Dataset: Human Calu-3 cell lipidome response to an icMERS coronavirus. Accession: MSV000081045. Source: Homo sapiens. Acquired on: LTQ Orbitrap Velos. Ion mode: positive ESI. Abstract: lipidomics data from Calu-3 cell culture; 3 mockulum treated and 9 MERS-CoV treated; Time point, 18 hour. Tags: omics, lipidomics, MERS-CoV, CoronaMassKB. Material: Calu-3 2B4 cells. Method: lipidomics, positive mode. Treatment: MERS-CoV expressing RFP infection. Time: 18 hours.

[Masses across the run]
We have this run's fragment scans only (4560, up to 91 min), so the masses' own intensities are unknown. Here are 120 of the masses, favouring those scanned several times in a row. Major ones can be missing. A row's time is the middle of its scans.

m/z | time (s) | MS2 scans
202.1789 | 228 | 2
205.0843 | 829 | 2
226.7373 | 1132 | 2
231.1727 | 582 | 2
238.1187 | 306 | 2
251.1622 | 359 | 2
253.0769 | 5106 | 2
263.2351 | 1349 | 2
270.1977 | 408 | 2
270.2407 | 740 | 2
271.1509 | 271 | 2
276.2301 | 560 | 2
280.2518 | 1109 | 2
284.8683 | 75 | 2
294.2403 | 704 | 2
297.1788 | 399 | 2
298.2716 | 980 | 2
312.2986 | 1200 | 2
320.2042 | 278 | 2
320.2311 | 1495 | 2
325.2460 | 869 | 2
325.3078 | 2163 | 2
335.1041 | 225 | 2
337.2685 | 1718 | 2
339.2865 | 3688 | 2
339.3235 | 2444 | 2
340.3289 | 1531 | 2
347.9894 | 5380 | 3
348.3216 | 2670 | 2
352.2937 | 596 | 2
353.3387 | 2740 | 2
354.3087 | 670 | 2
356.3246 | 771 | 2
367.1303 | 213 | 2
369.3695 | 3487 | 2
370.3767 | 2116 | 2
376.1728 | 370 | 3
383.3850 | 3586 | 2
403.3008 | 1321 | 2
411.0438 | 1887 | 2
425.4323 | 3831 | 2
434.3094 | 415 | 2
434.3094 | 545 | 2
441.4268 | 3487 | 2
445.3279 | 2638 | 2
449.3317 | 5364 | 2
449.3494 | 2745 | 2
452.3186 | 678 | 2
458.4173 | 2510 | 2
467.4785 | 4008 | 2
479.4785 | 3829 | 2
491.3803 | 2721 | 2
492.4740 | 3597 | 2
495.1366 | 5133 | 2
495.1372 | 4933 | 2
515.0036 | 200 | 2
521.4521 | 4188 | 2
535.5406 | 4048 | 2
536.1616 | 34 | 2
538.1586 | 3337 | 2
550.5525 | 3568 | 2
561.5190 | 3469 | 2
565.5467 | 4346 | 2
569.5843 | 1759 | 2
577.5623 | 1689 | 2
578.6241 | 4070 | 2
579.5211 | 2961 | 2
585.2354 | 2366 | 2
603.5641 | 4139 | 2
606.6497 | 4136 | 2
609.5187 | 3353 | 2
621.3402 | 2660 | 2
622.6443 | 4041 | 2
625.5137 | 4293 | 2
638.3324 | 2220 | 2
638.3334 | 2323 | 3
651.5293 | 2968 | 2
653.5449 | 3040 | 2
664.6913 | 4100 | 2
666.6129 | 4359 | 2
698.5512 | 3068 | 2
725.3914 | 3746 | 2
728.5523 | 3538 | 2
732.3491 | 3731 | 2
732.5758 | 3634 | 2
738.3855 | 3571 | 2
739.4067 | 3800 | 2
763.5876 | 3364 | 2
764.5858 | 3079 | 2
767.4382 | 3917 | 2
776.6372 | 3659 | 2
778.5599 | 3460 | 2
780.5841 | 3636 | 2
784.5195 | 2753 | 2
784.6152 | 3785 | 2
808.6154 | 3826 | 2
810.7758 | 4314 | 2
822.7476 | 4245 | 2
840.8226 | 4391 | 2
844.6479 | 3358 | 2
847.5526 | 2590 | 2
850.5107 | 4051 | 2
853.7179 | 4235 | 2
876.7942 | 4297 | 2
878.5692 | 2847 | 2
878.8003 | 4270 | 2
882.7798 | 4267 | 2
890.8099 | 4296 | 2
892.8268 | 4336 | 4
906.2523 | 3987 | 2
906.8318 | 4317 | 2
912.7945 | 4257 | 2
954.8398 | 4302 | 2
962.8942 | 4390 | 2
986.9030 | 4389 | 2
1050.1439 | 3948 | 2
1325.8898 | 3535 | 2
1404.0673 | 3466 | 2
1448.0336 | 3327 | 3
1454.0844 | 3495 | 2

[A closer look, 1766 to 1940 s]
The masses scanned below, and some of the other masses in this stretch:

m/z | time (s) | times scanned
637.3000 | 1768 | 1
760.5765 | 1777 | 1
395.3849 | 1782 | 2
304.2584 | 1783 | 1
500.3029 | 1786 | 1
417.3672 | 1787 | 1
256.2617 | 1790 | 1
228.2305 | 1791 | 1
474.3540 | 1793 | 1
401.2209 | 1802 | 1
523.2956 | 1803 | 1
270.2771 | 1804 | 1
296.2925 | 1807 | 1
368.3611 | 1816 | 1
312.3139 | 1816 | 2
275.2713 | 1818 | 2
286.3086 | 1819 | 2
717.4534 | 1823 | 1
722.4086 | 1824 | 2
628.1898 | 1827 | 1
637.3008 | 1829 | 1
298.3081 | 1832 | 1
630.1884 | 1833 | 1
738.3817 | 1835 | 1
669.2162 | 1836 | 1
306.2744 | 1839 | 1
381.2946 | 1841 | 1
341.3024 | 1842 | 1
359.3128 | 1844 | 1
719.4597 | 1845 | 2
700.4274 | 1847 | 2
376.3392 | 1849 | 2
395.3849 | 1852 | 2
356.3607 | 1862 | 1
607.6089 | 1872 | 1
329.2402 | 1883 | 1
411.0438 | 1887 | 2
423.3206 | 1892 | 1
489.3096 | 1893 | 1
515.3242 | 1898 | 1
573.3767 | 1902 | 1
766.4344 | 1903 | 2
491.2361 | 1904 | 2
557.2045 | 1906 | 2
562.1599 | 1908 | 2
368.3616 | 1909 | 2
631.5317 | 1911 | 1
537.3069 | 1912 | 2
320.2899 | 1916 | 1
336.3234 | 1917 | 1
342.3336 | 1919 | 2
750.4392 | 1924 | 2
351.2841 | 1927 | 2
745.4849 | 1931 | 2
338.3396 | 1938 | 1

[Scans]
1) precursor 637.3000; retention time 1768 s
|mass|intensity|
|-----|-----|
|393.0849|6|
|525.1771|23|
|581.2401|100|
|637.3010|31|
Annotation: Neutral losses: C4H8 to 581.2401. Formula candidates: C33H49O10S+ 0.38. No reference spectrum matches.

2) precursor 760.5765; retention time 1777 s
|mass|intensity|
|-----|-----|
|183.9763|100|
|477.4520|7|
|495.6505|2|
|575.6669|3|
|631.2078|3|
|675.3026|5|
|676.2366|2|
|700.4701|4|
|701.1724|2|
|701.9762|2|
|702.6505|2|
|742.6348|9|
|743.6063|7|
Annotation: Ion formula probably C42H83NO8P+. A better scan would help confirm this. Confidence 0.84.

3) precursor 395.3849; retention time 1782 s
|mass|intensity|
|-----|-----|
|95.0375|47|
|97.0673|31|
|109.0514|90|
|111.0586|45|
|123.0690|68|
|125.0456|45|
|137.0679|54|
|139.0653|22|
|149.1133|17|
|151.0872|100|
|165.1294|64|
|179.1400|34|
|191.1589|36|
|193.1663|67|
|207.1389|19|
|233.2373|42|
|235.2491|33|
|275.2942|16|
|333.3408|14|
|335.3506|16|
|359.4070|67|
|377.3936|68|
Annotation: The ion is C26H51O2+. A better scan would help confirm this. Much of the strong signal is not assigned to this ion.

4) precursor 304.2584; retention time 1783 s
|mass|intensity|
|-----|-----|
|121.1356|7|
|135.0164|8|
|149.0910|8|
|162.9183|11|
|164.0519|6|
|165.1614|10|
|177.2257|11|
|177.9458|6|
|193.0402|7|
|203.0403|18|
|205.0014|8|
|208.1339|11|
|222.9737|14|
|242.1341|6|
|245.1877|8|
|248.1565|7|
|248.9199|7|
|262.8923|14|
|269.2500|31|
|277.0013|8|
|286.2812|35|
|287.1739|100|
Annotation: Ion formula probably C18H35NNaO+. This ion alone may not settle the call. Much of the strong signal is not assigned to this ion.

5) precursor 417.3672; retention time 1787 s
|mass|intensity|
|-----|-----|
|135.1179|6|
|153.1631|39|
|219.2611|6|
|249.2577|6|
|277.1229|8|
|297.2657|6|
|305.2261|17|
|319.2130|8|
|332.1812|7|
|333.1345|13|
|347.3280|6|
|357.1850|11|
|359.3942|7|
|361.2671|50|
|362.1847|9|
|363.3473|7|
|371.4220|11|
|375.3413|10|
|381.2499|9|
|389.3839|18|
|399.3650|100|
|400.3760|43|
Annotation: The ion is C26H50NaO2+. This ion alone may not settle the call.

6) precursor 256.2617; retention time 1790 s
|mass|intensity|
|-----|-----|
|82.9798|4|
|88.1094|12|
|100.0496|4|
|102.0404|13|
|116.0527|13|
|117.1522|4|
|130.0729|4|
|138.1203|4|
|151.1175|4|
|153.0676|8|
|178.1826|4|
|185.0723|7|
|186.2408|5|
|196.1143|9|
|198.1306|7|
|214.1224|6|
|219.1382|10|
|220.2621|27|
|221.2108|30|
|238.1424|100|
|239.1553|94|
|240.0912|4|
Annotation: Ion formula probably C16H34NO+. Much of the strong signal is not assigned to this ion.

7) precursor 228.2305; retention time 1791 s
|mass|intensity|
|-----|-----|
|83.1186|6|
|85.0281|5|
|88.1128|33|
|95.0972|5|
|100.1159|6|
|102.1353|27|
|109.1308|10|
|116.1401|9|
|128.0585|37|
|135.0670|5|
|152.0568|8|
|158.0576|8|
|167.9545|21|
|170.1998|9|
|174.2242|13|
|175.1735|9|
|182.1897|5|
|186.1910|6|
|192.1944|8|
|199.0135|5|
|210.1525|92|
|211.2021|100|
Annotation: Ion formula probably C14H30NO+. Much of the strong signal is not assigned to this ion.

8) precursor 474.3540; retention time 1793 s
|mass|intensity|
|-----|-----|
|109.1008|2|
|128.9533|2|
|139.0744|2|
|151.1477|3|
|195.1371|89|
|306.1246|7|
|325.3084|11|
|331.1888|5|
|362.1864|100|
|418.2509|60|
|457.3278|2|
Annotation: Ion formula probably C29H48NO4+. Much of the strong signal is not assigned to this ion.

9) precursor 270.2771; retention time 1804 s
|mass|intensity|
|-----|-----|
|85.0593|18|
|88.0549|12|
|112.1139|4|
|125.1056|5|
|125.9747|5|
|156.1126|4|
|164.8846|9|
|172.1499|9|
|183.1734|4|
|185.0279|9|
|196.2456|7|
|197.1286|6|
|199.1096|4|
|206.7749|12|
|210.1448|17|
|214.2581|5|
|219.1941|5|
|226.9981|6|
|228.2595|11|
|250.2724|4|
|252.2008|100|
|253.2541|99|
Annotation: Ion formula probably C17H36NO+. Much of the strong signal is not assigned to this ion.

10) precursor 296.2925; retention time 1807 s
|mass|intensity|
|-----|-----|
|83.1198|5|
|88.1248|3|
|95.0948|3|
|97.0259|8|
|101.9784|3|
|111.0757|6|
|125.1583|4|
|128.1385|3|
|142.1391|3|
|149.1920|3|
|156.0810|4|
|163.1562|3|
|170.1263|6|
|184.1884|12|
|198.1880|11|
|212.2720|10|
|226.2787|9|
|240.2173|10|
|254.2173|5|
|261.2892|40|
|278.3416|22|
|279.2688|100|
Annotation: The ion is C19H38NO+. A better scan would help confirm this.

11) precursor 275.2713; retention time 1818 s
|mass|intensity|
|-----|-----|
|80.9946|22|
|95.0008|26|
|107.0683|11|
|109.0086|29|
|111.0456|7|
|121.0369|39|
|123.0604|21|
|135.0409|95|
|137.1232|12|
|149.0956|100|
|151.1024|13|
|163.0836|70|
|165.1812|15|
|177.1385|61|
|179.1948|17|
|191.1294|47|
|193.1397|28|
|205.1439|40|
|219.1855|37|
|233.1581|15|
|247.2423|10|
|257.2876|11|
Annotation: The ion is C20H35+. A better scan would help confirm this. Much of the strong signal is not assigned to this ion.

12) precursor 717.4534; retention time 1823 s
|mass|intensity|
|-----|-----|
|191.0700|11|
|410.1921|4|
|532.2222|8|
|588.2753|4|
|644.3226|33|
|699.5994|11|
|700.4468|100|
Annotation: Ion formula probably C42H61N4O6+. A better scan would help confirm this. Much of the strong signal is not assigned to this ion.

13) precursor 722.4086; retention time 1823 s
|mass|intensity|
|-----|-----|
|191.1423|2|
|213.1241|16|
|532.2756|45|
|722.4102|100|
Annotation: [M+Na]+ of C42H57N3O6; best candidate, uncertain: Antioxidant TH-1790, Cc1cc(C(C)(C)C)c(O)c(C)c1Cn1c(=O)n(Cc2c(C)cc(C(C)(C)C)c(O)c2C)c(=O)n(Cc2c(C)cc(C(C)(C)C)c(O)c2C)c1=O. Confidence 0.57. Class: Benzene and substituted derivatives.
Fragment ions: m/z 722.4102 precursor; m/z 532.2756 C29H39N3NaO5+; m/z 213.1241 C13H18NaO+; m/z 191.1423 C13H19O+
Structure candidates for C42H57N3O6 [M+Na]+, most likely first: 0.57 Antioxidant TH-1790, Cc1cc(C(C)(C)C)c(O)c(C)c1Cn1c(=O)n(Cc2c(C)cc(C(C)(C)C)c(O)c2C)c(=O)n(Cc2c(C)cc(C(C)(C)C)c(O)c2C)c1=O; 0.04 CCc1cc(Cn2c(=O)n(Cc3cc(CC)c(O)c(C(C)(C)C)c3)c(=O)n(Cc3cc(CC)c(O)c(C(C)(C)C)c3)c2=O)cc(C(C)(C)C)c1O; 0.04 CC(C)c1cc(Cn2c(=O)n(Cc3cc(C(C)C)c(O)c(C(C)C)c3)c(=O)n(Cc3cc(C(C)C)c(O)c(C(C)C)c3)c2=O)cc(C(C)C)c1O; 0.35 something else

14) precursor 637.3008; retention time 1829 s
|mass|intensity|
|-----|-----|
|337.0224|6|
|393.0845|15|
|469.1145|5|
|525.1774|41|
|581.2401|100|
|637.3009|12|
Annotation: Neutral losses: C4H8 to 581.2401. Formula candidates: C27H50NaO15+ 0.30. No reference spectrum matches.

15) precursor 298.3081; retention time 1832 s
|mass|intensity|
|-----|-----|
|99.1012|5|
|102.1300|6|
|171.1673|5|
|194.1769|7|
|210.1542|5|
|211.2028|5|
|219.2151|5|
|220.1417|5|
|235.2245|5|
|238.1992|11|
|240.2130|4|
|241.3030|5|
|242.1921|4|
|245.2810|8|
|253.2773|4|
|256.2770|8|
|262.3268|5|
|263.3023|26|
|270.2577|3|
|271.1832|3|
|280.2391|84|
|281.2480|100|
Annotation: Ion formula probably C19H40NO+.

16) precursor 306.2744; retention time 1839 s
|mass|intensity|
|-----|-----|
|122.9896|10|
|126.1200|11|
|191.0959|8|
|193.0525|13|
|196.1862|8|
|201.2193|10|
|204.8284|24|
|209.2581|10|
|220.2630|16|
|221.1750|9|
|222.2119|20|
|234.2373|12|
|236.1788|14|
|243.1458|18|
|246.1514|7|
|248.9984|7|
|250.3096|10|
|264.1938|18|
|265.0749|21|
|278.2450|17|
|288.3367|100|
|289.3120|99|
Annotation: Ion formula probably C18H37NNaO+. This ion alone may not settle the call. Much of the strong signal is not assigned to this ion.

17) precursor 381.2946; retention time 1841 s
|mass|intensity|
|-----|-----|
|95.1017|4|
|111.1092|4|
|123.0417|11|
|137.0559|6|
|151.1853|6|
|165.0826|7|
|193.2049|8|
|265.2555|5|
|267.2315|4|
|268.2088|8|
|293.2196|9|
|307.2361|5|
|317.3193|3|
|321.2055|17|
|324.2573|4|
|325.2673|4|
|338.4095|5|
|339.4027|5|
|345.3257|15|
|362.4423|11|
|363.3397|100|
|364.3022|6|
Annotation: Ion formula probably C21H42NaO4+. This ion alone may not settle the call.

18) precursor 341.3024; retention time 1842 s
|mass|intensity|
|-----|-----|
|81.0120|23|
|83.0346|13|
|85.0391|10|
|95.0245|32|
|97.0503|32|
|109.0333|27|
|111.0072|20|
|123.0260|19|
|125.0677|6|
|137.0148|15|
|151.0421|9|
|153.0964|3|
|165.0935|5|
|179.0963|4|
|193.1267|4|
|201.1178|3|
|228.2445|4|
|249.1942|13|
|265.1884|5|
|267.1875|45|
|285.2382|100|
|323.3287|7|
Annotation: Ion formula probably C21H41O3+. A better scan would help confirm this. Much of the strong signal is not assigned to this ion.

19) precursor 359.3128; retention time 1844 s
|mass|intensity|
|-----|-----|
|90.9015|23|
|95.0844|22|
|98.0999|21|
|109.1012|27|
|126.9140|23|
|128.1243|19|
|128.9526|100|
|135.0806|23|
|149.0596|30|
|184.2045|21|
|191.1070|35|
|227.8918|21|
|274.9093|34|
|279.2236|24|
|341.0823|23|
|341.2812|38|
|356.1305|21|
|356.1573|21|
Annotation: Ion formula probably C21H43O4+.

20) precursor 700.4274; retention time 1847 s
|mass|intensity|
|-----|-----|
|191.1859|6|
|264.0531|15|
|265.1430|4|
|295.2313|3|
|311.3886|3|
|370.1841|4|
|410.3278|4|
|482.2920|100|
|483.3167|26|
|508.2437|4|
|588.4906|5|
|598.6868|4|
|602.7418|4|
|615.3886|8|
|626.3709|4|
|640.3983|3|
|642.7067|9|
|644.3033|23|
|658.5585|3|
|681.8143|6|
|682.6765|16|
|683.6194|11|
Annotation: Ion formula probably C42H58N3O6+. This ion alone may not settle the call. Confidence 0.57.
Fragment ions: m/z 508.2437 C28H34N3O6+; m/z 482.2920 C32H38N2O2+•; m/z 265.1430 C15H21O4+

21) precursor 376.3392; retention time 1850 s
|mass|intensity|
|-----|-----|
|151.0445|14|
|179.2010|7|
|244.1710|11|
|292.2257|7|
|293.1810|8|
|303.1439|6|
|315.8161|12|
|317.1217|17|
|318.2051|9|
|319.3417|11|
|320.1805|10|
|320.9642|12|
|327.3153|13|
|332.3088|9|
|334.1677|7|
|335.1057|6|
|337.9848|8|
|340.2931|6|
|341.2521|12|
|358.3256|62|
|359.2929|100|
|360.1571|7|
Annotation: Ion formula probably C21H46NO4+. A better scan would help confirm this.

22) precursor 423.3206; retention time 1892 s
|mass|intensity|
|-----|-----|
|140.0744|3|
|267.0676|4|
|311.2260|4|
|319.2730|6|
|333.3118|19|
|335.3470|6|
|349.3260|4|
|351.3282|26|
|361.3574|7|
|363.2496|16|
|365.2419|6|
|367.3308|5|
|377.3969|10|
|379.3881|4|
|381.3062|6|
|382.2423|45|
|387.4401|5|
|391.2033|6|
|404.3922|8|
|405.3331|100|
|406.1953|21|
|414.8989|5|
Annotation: Ion formula probably C27H44NaO2+. This ion alone may not settle the call. Much of the strong signal is not assigned to this ion.

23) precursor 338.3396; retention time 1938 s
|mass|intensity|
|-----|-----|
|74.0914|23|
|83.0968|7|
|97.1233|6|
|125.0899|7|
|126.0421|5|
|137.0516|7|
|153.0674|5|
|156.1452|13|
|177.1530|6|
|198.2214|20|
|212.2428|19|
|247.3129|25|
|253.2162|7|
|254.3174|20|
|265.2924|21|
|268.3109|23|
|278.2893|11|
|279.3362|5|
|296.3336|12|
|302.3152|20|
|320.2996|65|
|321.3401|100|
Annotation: Ion formula probably C22H44NO+. A better scan would help confirm this.

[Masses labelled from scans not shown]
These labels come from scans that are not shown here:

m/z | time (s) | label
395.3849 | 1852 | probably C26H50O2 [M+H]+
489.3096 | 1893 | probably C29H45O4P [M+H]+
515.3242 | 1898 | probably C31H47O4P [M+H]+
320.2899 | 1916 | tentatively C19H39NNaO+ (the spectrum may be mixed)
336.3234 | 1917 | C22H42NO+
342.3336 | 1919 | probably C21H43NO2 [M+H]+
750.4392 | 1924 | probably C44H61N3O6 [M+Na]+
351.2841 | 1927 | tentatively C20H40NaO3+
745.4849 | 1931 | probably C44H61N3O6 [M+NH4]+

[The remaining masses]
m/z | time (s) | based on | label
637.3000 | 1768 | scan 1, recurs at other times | unknown (perhaps background, or a peak's tail)
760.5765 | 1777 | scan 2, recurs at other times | tentatively C42H83NO8P+ (perhaps background, or a peak's tail)
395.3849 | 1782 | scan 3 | probably C26H51O2+ (the spectrum may be mixed)
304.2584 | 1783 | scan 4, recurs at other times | tentatively C18H35NNaO+ (the spectrum may be mixed) (perhaps background, or a peak's tail)
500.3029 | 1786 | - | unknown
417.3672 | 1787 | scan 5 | probably C26H50NaO2+
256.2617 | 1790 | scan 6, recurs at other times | tentatively C16H34NO+ (the spectrum may be mixed) (perhaps background, or a peak's tail)
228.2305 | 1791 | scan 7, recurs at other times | tentatively C14H30NO+ (the spectrum may be mixed) (perhaps background, or a peak's tail)
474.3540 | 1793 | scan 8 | tentatively C29H48NO4+ (the spectrum may be mixed)
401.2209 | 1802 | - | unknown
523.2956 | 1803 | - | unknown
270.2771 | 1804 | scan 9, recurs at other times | tentatively C17H36NO+ (the spectrum may be mixed) (perhaps background, or a peak's tail)
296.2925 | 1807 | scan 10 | probably C19H38NO+
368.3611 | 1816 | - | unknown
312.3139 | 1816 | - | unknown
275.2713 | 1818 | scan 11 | probably C20H35+ (the spectrum may be mixed)
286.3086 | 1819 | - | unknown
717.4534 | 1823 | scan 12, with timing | probably [M+NH4]+ of the molecule that gives 722.4086 (tentatively Antioxidant TH-1790), usually a lab contaminant
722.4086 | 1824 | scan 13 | tentatively Antioxidant TH-1790, C42H57N3O6 [M+Na]+, usually a lab contaminant
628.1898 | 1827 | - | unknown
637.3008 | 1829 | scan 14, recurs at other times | unknown (perhaps background, or a peak's tail)
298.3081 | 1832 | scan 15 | tentatively C19H40NO+
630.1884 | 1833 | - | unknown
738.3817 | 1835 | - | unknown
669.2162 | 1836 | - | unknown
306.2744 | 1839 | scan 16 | tentatively C18H37NNaO+ (the spectrum may be mixed)
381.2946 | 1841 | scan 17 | tentatively C21H42NaO4+
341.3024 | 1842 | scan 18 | tentatively C21H41O3+ (the spectrum may be mixed)
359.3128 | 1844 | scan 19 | tentatively C21H43O4+
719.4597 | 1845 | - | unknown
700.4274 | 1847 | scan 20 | tentatively C42H58N3O6+
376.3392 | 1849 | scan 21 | tentatively C21H46NO4+
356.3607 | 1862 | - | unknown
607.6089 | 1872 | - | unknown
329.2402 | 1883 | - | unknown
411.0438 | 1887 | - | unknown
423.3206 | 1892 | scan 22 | tentatively C27H44NaO2+ (the spectrum may be mixed)
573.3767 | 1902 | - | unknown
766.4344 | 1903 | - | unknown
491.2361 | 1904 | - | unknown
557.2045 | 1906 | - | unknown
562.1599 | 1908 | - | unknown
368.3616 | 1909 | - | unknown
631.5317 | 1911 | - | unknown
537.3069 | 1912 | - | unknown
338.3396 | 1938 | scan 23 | tentatively C22H44NO+

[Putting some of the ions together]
- At 1824 s, 2 masses probably come from one molecule, tentatively Antioxidant TH-1790 (C42H57N3O6), usually a lab contaminant: 722.4086 [M+Na]+ and 717.4534 [M+NH4]+.